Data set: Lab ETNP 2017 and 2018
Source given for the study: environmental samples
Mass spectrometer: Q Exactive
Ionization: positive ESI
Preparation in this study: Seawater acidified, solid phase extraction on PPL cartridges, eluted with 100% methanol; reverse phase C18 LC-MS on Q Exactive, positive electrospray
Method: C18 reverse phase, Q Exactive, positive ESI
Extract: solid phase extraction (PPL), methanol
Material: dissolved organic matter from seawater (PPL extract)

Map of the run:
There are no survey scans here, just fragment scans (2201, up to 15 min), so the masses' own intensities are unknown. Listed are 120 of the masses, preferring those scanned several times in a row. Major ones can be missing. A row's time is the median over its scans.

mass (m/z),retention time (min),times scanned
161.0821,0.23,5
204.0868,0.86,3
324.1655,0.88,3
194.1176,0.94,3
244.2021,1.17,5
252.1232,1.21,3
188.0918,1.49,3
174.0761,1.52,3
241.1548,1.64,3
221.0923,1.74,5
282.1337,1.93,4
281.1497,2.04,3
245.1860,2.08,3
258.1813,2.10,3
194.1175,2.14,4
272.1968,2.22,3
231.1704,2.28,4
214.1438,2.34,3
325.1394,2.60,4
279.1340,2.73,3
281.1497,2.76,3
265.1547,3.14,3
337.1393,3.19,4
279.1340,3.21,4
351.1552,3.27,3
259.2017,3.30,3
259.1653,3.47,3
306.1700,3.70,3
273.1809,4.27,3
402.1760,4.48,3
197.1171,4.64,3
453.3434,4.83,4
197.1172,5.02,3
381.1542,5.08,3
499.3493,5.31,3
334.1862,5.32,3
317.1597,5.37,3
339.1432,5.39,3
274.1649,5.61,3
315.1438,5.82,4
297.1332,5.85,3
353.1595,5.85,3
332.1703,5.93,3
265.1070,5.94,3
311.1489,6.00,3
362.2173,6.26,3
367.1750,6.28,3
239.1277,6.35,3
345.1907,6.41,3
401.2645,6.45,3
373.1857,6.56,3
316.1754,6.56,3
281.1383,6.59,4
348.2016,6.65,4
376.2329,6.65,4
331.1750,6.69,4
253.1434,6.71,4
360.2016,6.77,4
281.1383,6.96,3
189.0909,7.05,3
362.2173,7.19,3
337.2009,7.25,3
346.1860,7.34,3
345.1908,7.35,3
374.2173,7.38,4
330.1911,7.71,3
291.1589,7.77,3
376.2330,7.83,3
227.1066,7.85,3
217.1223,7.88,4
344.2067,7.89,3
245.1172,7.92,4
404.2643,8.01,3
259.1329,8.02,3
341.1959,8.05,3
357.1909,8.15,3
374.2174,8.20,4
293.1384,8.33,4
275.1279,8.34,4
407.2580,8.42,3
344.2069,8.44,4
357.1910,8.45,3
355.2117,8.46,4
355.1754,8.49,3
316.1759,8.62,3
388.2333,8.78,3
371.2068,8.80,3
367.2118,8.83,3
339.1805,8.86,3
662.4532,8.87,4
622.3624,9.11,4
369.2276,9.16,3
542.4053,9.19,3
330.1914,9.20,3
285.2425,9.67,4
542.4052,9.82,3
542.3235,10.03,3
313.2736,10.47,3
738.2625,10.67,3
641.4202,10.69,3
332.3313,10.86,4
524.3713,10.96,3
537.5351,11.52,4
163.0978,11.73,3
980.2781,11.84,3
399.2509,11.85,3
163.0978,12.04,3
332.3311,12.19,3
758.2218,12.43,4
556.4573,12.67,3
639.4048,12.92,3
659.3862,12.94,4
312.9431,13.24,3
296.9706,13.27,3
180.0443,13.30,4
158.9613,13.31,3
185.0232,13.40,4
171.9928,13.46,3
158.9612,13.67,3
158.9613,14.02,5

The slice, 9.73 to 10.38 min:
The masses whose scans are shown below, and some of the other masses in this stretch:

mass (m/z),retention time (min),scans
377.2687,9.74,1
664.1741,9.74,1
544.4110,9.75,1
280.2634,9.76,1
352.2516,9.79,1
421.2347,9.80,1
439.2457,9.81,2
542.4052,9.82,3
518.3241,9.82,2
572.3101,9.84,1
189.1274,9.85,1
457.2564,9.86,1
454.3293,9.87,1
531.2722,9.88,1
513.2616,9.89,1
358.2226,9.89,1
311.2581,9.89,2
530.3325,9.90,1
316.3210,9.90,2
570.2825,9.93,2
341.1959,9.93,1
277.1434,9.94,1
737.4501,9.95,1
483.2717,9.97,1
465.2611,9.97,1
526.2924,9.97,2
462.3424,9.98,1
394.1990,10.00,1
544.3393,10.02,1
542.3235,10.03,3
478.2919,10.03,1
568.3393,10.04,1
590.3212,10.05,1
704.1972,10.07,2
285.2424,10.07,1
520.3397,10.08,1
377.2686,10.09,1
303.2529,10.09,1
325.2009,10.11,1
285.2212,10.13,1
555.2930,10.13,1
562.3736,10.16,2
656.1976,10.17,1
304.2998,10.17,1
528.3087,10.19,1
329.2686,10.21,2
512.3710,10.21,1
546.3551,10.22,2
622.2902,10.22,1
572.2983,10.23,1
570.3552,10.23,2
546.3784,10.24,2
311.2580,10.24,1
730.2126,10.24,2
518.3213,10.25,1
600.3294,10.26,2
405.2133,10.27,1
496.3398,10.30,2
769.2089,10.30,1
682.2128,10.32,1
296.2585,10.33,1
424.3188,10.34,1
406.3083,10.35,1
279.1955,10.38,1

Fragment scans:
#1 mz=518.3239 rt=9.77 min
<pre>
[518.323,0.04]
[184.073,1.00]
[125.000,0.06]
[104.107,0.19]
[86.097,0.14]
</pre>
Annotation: Fragments are those of a lysophosphatidylcholine. Mass fits LPC 18:3, C26H48NO7P, as [M+H]+.
Peak formulas, by exact mass: m/z 518.323 precursor; m/z 184.073 C5H15NO4P+; m/z 125.000 C2H6O4P+; m/z 104.107 C5H14NO+; m/z 86.097 C5H12N+

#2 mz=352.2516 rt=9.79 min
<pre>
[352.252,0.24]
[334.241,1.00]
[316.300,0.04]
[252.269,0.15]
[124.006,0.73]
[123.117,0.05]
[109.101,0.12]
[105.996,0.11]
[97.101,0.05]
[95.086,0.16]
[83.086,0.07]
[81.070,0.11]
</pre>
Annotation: Likely formula C17H37NO4S ([M+H]+, ion C17H38NO4S+). Likely class: Organic sulfonic acids and derivatives.
Peak formulas, by exact mass: m/z 352.252 precursor; m/z 334.241 C17H36NO3S+ loss of H2O; m/z 252.269 C17H34N+; m/z 124.006 C2H6NO3S+; m/z 123.117 C9H15+; m/z 109.101 C8H13+; m/z 105.996 C2H4NO2S+; m/z 97.101 C7H13+; m/z 95.086 C7H11+; m/z 83.086 C6H11+; m/z 81.070 C6H9+

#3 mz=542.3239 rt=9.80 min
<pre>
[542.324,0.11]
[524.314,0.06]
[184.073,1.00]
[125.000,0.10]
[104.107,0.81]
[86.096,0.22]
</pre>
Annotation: Fragments are those of a lysophosphatidylcholine. Mass fits LPC 20:5, C28H48NO7P, as [M+H]+. Double-bond position and branching are not determined.
Peak formulas, by exact mass: m/z 542.324 precursor; m/z 524.314 C28H47NO6P+ loss of H2O; m/z 184.073 C5H15NO4P+; m/z 125.000 C2H6O4P+; m/z 104.107 C5H14NO+; m/z 86.096 C5H12N+

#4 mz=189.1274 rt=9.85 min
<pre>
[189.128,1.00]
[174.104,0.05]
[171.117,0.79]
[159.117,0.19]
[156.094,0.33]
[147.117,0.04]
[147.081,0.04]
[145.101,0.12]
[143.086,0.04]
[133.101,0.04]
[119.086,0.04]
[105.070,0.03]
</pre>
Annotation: Ion formula C13H17O+; adduct and structure open.
Peak formulas, by exact mass: m/z 189.128 precursor; m/z 171.117 C13H15+ loss of H2O; m/z 159.117 C12H15+ loss of CH2O; m/z 156.094 C12H12+•; m/z 147.117 C11H15+ loss of C2H2O; m/z 147.081 C10H11O+ loss of C3H6; m/z 145.101 C11H13+ loss of C2H4O; m/z 143.086 C11H11+ loss of C2H6O; m/z 133.101 C10H13+ loss of C3H4O; m/z 119.086 C9H11+ loss of C4H6O

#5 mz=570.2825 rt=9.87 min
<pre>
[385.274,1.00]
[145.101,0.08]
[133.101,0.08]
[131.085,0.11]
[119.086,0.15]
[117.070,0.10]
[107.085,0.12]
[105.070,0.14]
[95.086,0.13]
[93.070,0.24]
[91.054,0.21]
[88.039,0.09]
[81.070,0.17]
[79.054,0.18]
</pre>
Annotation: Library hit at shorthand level: LPS 22:6 | C28H44NO9P | [M+H]+. Class: lysophosphatidylserine.
Peak formulas, by exact mass: m/z 385.274 C25H37O3+; m/z 145.101 C11H13+; m/z 133.101 C10H13+; m/z 131.085 C10H11+; m/z 119.086 C9H11+; m/z 117.070 C9H9+; m/z 107.085 C8H11+; m/z 105.070 C8H9+; m/z 95.086 C7H11+; m/z 93.070 C7H9+; m/z 91.054 C7H7+

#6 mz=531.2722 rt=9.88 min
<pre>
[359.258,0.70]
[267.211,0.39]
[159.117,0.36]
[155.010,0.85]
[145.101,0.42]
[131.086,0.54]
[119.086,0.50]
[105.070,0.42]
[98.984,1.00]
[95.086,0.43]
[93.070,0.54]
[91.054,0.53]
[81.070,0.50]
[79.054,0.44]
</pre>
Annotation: Tentatively the lipid LPG 20:5 (C26H43O9P, [M+H]+).
Peak formulas, by exact mass: m/z 359.258 C23H35O3+; m/z 267.211 C20H27+; m/z 159.117 C12H15+; m/z 155.010 C3H8O5P+; m/z 145.101 C11H13+; m/z 131.086 C10H11+; m/z 119.086 C9H11+; m/z 105.070 C8H9+; m/z 98.984 H4O4P+; m/z 95.086 C7H11+; m/z 93.070 C7H9+; m/z 91.054 C7H7+; m/z 81.070 C6H9+; m/z 79.054 C6H7+

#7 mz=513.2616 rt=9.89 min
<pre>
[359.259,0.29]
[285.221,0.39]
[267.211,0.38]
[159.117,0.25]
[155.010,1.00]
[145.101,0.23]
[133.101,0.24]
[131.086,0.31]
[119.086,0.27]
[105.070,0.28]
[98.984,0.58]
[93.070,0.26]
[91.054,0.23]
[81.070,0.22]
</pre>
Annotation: Elutes with scan 6, and together they fit one molecule, C26H43O9P, as [M+H]+ there and [M+H-H2O]+ here. The ion is then C26H42O8P+.
Peak formulas, by exact mass: m/z 359.259 C23H35O3+; m/z 285.221 C20H29O+; m/z 267.211 C20H27+; m/z 159.117 C12H15+; m/z 155.010 C3H8O5P+; m/z 145.101 C11H13+; m/z 133.101 C10H13+; m/z 131.086 C10H11+; m/z 119.086 C9H11+; m/z 105.070 C8H9+; m/z 98.984 H4O4P+; m/z 93.070 C7H9+; m/z 91.054 C7H7+; m/z 81.070 C6H9+

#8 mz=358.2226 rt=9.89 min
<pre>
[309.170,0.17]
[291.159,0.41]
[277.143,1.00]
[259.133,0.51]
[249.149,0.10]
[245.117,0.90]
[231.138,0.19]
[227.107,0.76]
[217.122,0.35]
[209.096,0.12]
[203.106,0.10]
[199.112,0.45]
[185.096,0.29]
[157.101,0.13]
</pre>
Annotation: Likely formula C18H28O6 ([M+NH4]+, ion C18H32NO6+).
Peak formulas, by exact mass: m/z 309.170 C17H25O5+; m/z 291.159 C17H23O4+; m/z 277.143 C16H21O4+; m/z 259.133 C16H19O3+; m/z 249.149 C15H21O3+; m/z 245.117 C15H17O3+; m/z 231.138 C15H19O2+; m/z 227.107 C15H15O2+; m/z 185.096 C13H13O+; m/z 157.101 C12H13+

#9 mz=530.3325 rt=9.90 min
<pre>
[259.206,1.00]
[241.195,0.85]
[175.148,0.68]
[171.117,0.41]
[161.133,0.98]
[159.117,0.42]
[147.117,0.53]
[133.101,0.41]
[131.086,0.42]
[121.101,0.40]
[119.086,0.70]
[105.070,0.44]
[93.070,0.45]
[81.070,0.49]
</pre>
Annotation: Likely formula C27H44O9 ([M+NH4]+, ion C27H48NO9+).
Peak formulas, by exact mass: m/z 259.206 C18H27O+; m/z 241.195 C18H25+; m/z 175.148 C13H19+; m/z 171.117 C13H15+; m/z 161.133 C12H17+; m/z 159.117 C12H15+; m/z 147.117 C11H15+; m/z 133.101 C10H13+; m/z 131.086 C10H11+; m/z 121.101 C9H13+; m/z 119.086 C9H11+; m/z 105.070 C8H9+; m/z 93.070 C7H9+; m/z 81.070 C6H9+

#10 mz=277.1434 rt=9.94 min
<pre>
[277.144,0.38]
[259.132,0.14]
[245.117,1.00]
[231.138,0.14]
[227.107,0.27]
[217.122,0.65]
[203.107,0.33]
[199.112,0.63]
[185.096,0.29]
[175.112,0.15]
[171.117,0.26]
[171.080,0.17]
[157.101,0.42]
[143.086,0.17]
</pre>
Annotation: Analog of Psilostachyin B (C=C1C(=O)OC2C1CCC(C)=C1CCC(=O)OC12C); mass difference +14.0157, +CH2. So [M+H]+ of C16H20O4. The link is tentative.
Peak formulas, by exact mass: m/z 277.144 precursor; m/z 259.132 C16H19O3+ loss of H2O; m/z 245.117 C15H17O3+ loss of CH4O; m/z 231.138 C15H19O2+ loss of CH2O2; m/z 227.107 C15H15O2+; m/z 217.122 C14H17O2+ loss of C2H4O2; m/z 203.107 C13H15O2+ loss of C3H6O2; m/z 199.112 C14H15O+ loss of C2H6O3; m/z 185.096 C13H13O+ loss of C3H8O3; m/z 175.112 C12H15O+; m/z 171.117 C13H15+; m/z 157.101 C12H13+; m/z 143.086 C11H11+

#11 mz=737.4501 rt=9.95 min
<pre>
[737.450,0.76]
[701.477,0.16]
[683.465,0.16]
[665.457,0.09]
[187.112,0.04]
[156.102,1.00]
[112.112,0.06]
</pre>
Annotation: Fragments with one fitting formula: 156.102 C8H14NO2+, 112.112 C7H14N+.

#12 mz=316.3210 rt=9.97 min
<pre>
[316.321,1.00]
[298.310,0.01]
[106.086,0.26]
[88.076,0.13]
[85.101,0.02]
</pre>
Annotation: Ion formula C19H42NO2+; adduct and structure open.
Peak formulas, by exact mass: m/z 316.321 precursor; m/z 298.310 C19H40NO+ loss of H2O; m/z 85.101 C6H13+

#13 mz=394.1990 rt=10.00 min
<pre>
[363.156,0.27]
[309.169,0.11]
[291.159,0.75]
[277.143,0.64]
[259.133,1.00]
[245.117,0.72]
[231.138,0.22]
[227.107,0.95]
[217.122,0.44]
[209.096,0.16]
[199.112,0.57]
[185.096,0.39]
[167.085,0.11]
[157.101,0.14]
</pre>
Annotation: Likely calcium adduct ion: CaC15H34N2O7+.

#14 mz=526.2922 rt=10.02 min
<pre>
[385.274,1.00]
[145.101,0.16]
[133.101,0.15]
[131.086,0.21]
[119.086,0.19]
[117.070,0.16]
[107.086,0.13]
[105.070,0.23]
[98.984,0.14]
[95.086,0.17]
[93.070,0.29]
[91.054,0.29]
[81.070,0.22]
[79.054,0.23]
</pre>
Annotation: lysophosphatidylethanolamine; LPE 22:6; C27H44NO7P; [M+H]+.
Peak formulas, by exact mass: m/z 385.274 C25H37O3+; m/z 145.101 C11H13+; m/z 133.101 C10H13+; m/z 131.086 C10H11+; m/z 119.086 C9H11+; m/z 117.070 C9H9+; m/z 107.086 C8H11+; m/z 105.070 C8H9+; m/z 98.984 H4O4P+; m/z 95.086 C7H11+; m/z 93.070 C7H9+; m/z 91.054 C7H7+; m/z 81.070 C6H9+; m/z 79.054 C6H7+

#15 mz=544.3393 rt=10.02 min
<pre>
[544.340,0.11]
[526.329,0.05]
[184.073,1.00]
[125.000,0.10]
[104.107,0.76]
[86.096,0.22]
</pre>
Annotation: lysophosphatidylcholine; LPC 20:4; C28H50NO7P; [M+H]+.
Peak formulas, by exact mass: m/z 544.340 precursor; m/z 526.329 C28H49NO6P+ loss of H2O; m/z 184.073 C5H15NO4P+; m/z 125.000 C2H6O4P+; m/z 104.107 C5H14NO+; m/z 86.096 C5H12N+

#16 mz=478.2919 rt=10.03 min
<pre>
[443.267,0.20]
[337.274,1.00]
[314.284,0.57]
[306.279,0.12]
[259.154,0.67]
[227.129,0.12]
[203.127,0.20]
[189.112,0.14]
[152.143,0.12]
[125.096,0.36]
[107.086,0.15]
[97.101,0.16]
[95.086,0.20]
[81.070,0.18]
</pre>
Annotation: Fragments are those of a lysophosphatidylethanolamine. Mass fits LPE 18:2, C23H44NO7P, as [M+H]+.
Peak formulas, by exact mass: m/z 337.274 C21H37O3+; m/z 314.284 C22H36N+; m/z 306.279 C20H36NO+; m/z 227.129 C12H19O4+; m/z 203.127 C10H19O4+; m/z 189.112 C9H17O4+; m/z 152.143 C10H18N+; m/z 125.096 C8H13O+; m/z 107.086 C8H11+; m/z 97.101 C7H13+; m/z 95.086 C7H11+; m/z 81.070 C6H9+

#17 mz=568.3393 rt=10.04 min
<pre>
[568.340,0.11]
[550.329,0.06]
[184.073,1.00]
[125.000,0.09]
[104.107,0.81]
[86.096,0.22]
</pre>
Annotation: [M+H]+ of LPC 22:6, C30H50NO7P (rule-based lipid annotation).
Peak formulas, by exact mass: m/z 568.340 precursor; m/z 550.329 C30H49NO6P+ loss of H2O; m/z 184.073 C5H15NO4P+; m/z 125.000 C2H6O4P+; m/z 104.107 C5H14NO+; m/z 86.096 C5H12N+

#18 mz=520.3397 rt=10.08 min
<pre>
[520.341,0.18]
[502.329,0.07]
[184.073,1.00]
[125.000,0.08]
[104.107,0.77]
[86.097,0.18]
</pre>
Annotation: Fragments are those of a lysophosphatidylcholine. Mass fits LPC 18:2, C26H50NO7P, as [M+H]+.
Peak formulas, by exact mass: m/z 520.341 precursor; m/z 502.329 C26H49NO6P+ loss of H2O; m/z 184.073 C5H15NO4P+; m/z 125.000 C2H6O4P+; m/z 104.107 C5H14NO+; m/z 86.097 C5H12N+

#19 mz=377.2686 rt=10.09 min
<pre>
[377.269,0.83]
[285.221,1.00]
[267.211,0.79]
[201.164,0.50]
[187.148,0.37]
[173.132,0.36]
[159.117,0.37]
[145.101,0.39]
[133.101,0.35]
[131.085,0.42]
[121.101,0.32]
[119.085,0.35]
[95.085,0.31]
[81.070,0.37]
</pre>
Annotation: Ion formula C23H37O4+; adduct and structure open.
Peak formulas, by exact mass: m/z 377.269 precursor; m/z 285.221 C20H29O+ loss of C3H8O3; m/z 267.211 C20H27+; m/z 201.164 C15H21+; m/z 187.148 C14H19+; m/z 173.132 C13H17+; m/z 159.117 C12H15+; m/z 145.101 C11H13+; m/z 133.101 C10H13+; m/z 131.085 C10H11+; m/z 121.101 C9H13+; m/z 119.085 C9H11+; m/z 95.085 C7H11+; m/z 81.070 C6H9+

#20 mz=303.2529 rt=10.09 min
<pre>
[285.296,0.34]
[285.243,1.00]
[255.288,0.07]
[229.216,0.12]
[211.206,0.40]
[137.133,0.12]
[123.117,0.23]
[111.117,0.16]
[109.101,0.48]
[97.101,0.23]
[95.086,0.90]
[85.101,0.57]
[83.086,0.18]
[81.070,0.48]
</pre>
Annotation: C17H34O4, [M+H]+: MG 14:0 or an isomer (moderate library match). Class: monoacylglycerol.
Peak formulas, by exact mass: m/z 285.243 C17H33O3+ loss of H2O; m/z 229.216 C14H29O2+ loss of C3H6O2; m/z 211.206 C14H27O+ loss of C3H8O3; m/z 137.133 C10H17+; m/z 123.117 C9H15+; m/z 111.117 C8H15+; m/z 109.101 C8H13+; m/z 97.101 C7H13+; m/z 95.086 C7H11+; m/z 85.101 C6H13+; m/z 83.086 C6H11+; m/z 81.070 C6H9+

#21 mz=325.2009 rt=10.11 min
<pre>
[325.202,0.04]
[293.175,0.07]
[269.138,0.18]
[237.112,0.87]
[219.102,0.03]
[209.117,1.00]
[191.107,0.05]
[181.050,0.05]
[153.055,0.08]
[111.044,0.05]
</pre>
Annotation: Ion formula probably C18H29O5+.
Peak formulas, by exact mass: m/z 325.202 precursor; m/z 293.175 C17H25O4+ loss of CH4O; m/z 269.138 C14H21O5+ loss of C4H8; m/z 237.112 C13H17O4+ loss of C5H12O; m/z 209.117 C12H17O3+; m/z 191.107 C12H15O2+; m/z 181.050 C9H9O4+; m/z 153.055 C8H9O3+; m/z 111.044 C6H7O2+

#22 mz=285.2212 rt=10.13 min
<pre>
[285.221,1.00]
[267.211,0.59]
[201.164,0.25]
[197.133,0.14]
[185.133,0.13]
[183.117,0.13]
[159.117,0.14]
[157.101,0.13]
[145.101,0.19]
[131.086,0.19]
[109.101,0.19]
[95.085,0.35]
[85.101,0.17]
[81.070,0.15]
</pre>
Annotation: Ion formula C20H29O+; adduct and structure open.
Peak formulas, by exact mass: m/z 285.221 precursor; m/z 267.211 C20H27+ loss of H2O; m/z 201.164 C15H21+ loss of C5H8O; m/z 197.133 C15H17+ loss of C5H12O; m/z 185.133 C14H17+; m/z 183.117 C14H15+; m/z 159.117 C12H15+; m/z 157.101 C12H13+; m/z 145.101 C11H13+; m/z 131.086 C10H11+; m/z 109.101 C8H13+; m/z 95.085 C7H11+; m/z 85.101 C6H13+; m/z 81.070 C6H9+

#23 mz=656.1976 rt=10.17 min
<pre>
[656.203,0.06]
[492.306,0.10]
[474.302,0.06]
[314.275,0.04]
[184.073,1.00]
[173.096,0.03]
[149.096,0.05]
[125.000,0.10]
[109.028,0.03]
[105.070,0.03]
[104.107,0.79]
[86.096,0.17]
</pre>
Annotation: Fragments with one fitting formula: 104.107 C5H14NO+, 86.096 C5H12N+. Often a marker: 104.107 (choline); isomers are possible.

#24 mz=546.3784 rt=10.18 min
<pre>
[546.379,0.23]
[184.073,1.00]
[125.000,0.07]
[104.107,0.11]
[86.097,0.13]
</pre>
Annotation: Candidate ion formulas, none certain: C32H52NO6+, score 0.87. If C32H52NO6+: fragment formulas: 104.107 C5H14NO+, 86.097 C5H12N+.

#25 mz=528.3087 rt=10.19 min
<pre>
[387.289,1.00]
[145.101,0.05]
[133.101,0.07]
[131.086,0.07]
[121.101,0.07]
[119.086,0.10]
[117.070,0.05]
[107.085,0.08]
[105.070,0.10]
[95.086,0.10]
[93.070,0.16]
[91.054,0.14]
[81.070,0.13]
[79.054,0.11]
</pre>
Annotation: Fragments are those of a lysophosphatidylethanolamine. Mass fits LPE 22:5, C27H46NO7P, as [M+H]+.
Peak formulas, by exact mass: m/z 387.289 C25H39O3+; m/z 145.101 C11H13+; m/z 133.101 C10H13+; m/z 131.086 C10H11+; m/z 121.101 C9H13+; m/z 119.086 C9H11+; m/z 117.070 C9H9+; m/z 107.085 C8H11+; m/z 105.070 C8H9+; m/z 95.086 C7H11+; m/z 93.070 C7H9+; m/z 91.054 C7H7+; m/z 81.070 C6H9+; m/z 79.054 C6H7+

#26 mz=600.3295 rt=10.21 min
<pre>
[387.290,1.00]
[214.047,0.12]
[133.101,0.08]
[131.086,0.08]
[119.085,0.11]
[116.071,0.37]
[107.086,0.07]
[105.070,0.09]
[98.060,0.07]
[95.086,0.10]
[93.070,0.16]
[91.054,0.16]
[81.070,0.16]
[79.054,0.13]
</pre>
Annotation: Tentatively LDGCC 22:6, CCC=CCC=CCC=CCC=CCC=CCC=CCCC(=O)OCC(O)COC(OCC[N+](C)(C)C)C(=O)[O-] or a related isomer (C32H51NO7, [M+K]+). Another ion of the same compound would help confirm this.
Peak formulas, by exact mass: m/z 387.290 C25H39O3+; m/z 214.047 C7H13KNO4+; m/z 133.101 C10H13+; m/z 131.086 C10H11+; m/z 119.085 C9H11+; m/z 116.071 C5H10NO2+; m/z 107.086 C8H11+; m/z 105.070 C8H9+; m/z 98.060 C5H8NO+; m/z 95.086 C7H11+; m/z 93.070 C7H9+; m/z 91.054 C7H7+; m/z 81.070 C6H9+; m/z 79.054 C6H7+

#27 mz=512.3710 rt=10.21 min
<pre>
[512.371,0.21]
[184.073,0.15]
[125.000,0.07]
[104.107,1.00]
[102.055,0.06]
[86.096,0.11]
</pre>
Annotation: Ion formula C25H55NO7P+; adduct and structure open. Likely class: Glycerophospholipids.
Peak formulas, by exact mass: m/z 512.371 precursor; m/z 184.073 C5H15NO4P+; m/z 125.000 C2H6O4P+; m/z 104.107 C5H14NO+; m/z 102.055 C4H8NO2+; m/z 86.096 C5H12N+

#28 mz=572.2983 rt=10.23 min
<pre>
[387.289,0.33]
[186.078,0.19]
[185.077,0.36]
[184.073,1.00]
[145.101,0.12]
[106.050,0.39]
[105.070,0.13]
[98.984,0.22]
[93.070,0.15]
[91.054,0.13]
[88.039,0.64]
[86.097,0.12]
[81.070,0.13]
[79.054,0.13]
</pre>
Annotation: Tentatively the lipid LPS 22:5 (C28H46NO9P, [M+H]+).
Peak formulas, by exact mass: m/z 387.289 C25H39O3+; m/z 184.073 C5H15NO4P+; m/z 145.101 C11H13+; m/z 106.050 C3H8NO3+; m/z 105.070 C8H9+; m/z 98.984 H4O4P+; m/z 93.070 C7H9+; m/z 91.054 C7H7+; m/z 88.039 C3H6NO2+; m/z 86.097 C5H12N+; m/z 81.070 C6H9+; m/z 79.054 C6H7+

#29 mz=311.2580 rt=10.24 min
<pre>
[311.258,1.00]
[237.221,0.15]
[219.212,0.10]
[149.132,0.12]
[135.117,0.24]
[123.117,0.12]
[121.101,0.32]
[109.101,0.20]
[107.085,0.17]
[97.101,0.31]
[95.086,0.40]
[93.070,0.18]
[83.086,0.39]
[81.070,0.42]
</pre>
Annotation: Ion formula C19H35O3+; adduct and structure open. Likely class: Glycerolipids.
Peak formulas, by exact mass: m/z 311.258 precursor; m/z 237.221 C16H29O+ loss of C3H6O2; m/z 219.212 C16H27+ loss of C3H8O3; m/z 149.132 C11H17+; m/z 135.117 C10H15+; m/z 123.117 C9H15+; m/z 121.101 C9H13+; m/z 109.101 C8H13+; m/z 107.085 C8H11+; m/z 97.101 C7H13+; m/z 95.086 C7H11+; m/z 93.070 C7H9+; m/z 83.086 C6H11+; m/z 81.070 C6H9+

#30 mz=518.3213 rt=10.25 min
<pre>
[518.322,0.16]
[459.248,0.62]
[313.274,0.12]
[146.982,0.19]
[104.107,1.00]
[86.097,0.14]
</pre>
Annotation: C24H50NO7P, seen as [M+Na]+: LPC 16:0. (lysophosphatidylcholine).
Peak formulas, by exact mass: m/z 518.322 precursor; m/z 459.248 C21H41NaO7P+ loss of C3H9N; m/z 313.274 C19H37O3+; m/z 146.982 C2H5NaO4P+; m/z 104.107 C5H14NO+; m/z 86.097 C5H12N+

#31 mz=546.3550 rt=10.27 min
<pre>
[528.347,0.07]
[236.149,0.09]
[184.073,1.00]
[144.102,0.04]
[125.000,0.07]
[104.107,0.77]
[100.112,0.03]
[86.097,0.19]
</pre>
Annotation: Lipid: LPC 20:3 (C28H52NO7P, [M+H]+). Double-bond position and branching are not determined.
Peak formulas, by exact mass: m/z 184.073 C5H15NO4P+; m/z 144.102 C7H14NO2+; m/z 125.000 C2H6O4P+; m/z 104.107 C5H14NO+; m/z 86.097 C5H12N+

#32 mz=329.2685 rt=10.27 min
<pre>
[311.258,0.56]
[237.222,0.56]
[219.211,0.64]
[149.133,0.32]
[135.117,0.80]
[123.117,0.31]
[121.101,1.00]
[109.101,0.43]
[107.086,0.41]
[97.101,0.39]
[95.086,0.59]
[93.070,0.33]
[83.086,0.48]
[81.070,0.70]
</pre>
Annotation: Ion formula C19H37O4+; adduct and structure open. Likely class: Glycerolipids.
Peak formulas, by exact mass: m/z 311.258 C19H35O3+ loss of H2O; m/z 237.222 C16H29O+ loss of C3H8O3; m/z 219.211 C16H27+; m/z 149.133 C11H17+; m/z 135.117 C10H15+; m/z 123.117 C9H15+; m/z 121.101 C9H13+; m/z 109.101 C8H13+; m/z 107.086 C8H11+; m/z 97.101 C7H13+; m/z 95.086 C7H11+; m/z 93.070 C7H9+; m/z 83.086 C6H11+; m/z 81.070 C6H9+

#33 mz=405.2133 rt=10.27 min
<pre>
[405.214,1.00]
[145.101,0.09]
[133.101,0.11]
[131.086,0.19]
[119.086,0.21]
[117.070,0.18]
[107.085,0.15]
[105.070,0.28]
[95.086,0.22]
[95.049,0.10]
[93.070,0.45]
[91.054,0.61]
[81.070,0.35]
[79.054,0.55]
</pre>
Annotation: Ion formula probably C20H29N4O5+. The call may need more than this one scan.
Peak formulas, by exact mass: m/z 405.214 precursor; m/z 145.101 C11H13+; m/z 133.101 C10H13+; m/z 131.086 C10H11+; m/z 119.086 C9H11+; m/z 117.070 C9H9+; m/z 107.085 C8H11+; m/z 105.070 C8H9+; m/z 95.086 C7H11+; m/z 95.049 C6H7O+; m/z 93.070 C7H9+; m/z 91.054 C7H7+; m/z 81.070 C6H9+; m/z 79.054 C6H7+

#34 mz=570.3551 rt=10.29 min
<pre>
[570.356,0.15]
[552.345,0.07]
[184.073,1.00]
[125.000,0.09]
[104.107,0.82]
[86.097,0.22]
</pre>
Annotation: lysophosphatidylcholine; LPC 22:5; C30H52NO7P; [M+H]+.
Peak formulas, by exact mass: m/z 570.356 precursor; m/z 552.345 C30H51NO6P+ loss of H2O; m/z 184.073 C5H15NO4P+; m/z 125.000 C2H6O4P+; m/z 104.107 C5H14NO+; m/z 86.097 C5H12N+

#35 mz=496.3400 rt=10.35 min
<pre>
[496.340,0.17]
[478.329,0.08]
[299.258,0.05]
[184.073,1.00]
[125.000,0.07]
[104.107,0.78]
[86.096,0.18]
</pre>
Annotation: Appears at about the same time as scan 30, and the two masses fit one molecule, C24H50NO7P, as [M+Na]+ there and [M+H]+ here. Level 3: LPC 16:0 | C24H50NO7P | [M+H]+.
Peak formulas, by exact mass: m/z 496.340 precursor; m/z 478.329 C24H49NO6P+ loss of H2O; m/z 299.258 C18H35O3+; m/z 184.073 C5H15NO4P+; m/z 125.000 C2H6O4P+; m/z 104.107 C5H14NO+; m/z 86.096 C5H12N+

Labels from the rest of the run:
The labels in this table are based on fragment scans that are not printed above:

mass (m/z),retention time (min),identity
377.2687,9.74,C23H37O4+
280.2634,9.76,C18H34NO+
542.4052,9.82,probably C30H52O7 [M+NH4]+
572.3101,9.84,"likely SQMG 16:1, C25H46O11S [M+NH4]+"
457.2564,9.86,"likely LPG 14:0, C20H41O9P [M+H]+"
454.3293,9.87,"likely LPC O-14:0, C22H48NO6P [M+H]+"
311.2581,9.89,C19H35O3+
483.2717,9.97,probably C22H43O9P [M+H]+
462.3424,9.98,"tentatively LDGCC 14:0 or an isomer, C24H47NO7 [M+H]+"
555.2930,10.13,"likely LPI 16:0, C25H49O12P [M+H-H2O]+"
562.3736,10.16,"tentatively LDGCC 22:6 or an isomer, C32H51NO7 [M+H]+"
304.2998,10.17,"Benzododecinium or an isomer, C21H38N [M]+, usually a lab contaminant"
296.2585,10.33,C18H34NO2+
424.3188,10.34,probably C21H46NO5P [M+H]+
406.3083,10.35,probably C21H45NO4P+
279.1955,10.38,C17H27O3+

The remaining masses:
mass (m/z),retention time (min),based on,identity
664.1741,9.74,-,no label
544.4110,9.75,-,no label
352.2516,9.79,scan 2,probably C17H37NO4S [M+H]+
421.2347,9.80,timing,probably [M+H-2H2O]+ of the molecule that gives 457.2564 (likely LPG 14:0)
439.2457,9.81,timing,probably [M+H-H2O]+ of the molecule that gives 457.2564 (likely LPG 14:0)
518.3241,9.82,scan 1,"LPC 18:3, C26H48NO7P [M+H]+"
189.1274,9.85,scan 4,C13H17O+
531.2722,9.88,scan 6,"tentatively LPG 20:5, C26H43O9P [M+H]+"
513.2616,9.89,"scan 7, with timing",probably [M+H-H2O]+ of the molecule that gives 531.2722 (tentatively LPG 20:5)
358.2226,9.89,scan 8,probably C18H28O6 [M+NH4]+
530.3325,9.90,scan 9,probably C27H44O9 [M+NH4]+
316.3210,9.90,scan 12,C19H42NO2+
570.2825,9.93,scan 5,"putatively LPS 22:6, C28H44NO9P [M+H]+"
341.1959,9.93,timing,probably [M+H]+ of the molecule that gives 358.2226 (C18H28O6)
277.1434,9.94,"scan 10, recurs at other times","probably C16H20O4 [M+H]+ (perhaps background, or a peak's tail)"
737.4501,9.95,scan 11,no label
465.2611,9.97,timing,probably [M+H-H2O]+ of the molecule that gives 483.2717 (C22H43O9P)
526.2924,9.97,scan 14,"LPE 22:6, C27H44NO7P [M+H]+"
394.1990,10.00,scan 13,probably a calcium adduct ion
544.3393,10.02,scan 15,"LPC 20:4, C28H50NO7P [M+H]+"
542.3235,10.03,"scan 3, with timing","LPC 20:5, C28H48NO7P [M+H]+, though it may just be [M+Na]+ of the molecule that gives 520.3397 (LPC 18:2)"
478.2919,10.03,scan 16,"LPE 18:2, C23H44NO7P [M+H]+"
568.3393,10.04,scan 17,"LPC 22:6, C30H50NO7P [M+H]+"
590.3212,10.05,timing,probably [M+Na]+ of the molecule that gives 568.3393 (LPC 22:6)
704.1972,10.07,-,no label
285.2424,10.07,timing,probably [M+H-H2O]+ of the molecule that gives 303.2529 (tentatively MG 14:0 or an isomer)
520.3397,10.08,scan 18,"LPC 18:2, C26H50NO7P [M+H]+"
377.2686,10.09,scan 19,C23H37O4+
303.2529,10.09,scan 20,"tentatively MG 14:0 or an isomer, C17H34O4 [M+H]+"
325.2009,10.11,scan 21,tentatively C18H29O5+
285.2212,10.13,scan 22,C20H29O+
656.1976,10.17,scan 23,no label
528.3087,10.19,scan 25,"LPE 22:5, C27H46NO7P [M+H]+"
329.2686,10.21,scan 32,C19H37O4+
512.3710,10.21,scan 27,C25H55NO7P+
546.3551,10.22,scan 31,"LPC 20:3, C28H52NO7P [M+H]+"
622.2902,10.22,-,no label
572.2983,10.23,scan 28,"tentatively LPS 22:5, C28H46NO9P [M+H]+"
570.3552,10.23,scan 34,"LPC 22:5, C30H52NO7P [M+H]+"
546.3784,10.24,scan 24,no label
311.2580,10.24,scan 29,C19H35O3+
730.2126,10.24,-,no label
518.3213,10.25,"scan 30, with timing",probably [M+Na]+ of the molecule that gives 496.3398 (LPC 16:0)
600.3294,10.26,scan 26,"tentatively LDGCC 22:6 or an isomer, C32H51NO7 [M+K]+"
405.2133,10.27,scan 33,tentatively C20H29N4O5+
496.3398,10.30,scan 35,"LPC 16:0, C24H50NO7P [M+H]+"
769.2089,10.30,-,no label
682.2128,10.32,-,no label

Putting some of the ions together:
- At 9.86 min, 3 masses probably come from one molecule, likely LPG 14:0 (C20H41O9P): 457.2564 [M+H]+, 439.2457 [M+H-H2O]+ and 421.2347 [M+H-2H2O]+.
- At 9.88 min, 2 masses probably come from one molecule, tentatively LPG 20:5 (C26H43O9P): 531.2722 [M+H]+ and 513.2616 [M+H-H2O]+.
- At 9.89 min, 2 masses probably come from one molecule, C18H28O6: 358.2226 [M+NH4]+ and 341.1959 [M+H]+.
- At 9.97 min, 2 masses probably come from one molecule, C22H43O9P: 483.2717 [M+H]+ and 465.2611 [M+H-H2O]+.
- At 10.04 min, 2 masses probably come from one molecule, LPC 22:6 (C30H50NO7P): 568.3393 [M+H]+ and 590.3212 [M+Na]+.
- At 10.09 min, 2 masses probably come from one molecule, tentatively MG 14:0 or an isomer (C17H34O4): 303.2529 [M+H]+ and 285.2424 [M+H-H2O]+.
- At 10.30 min, 2 masses probably come from one molecule, LPC 16:0 (C24H50NO7P): 496.3398 [M+H]+ and 518.3213 [M+Na]+.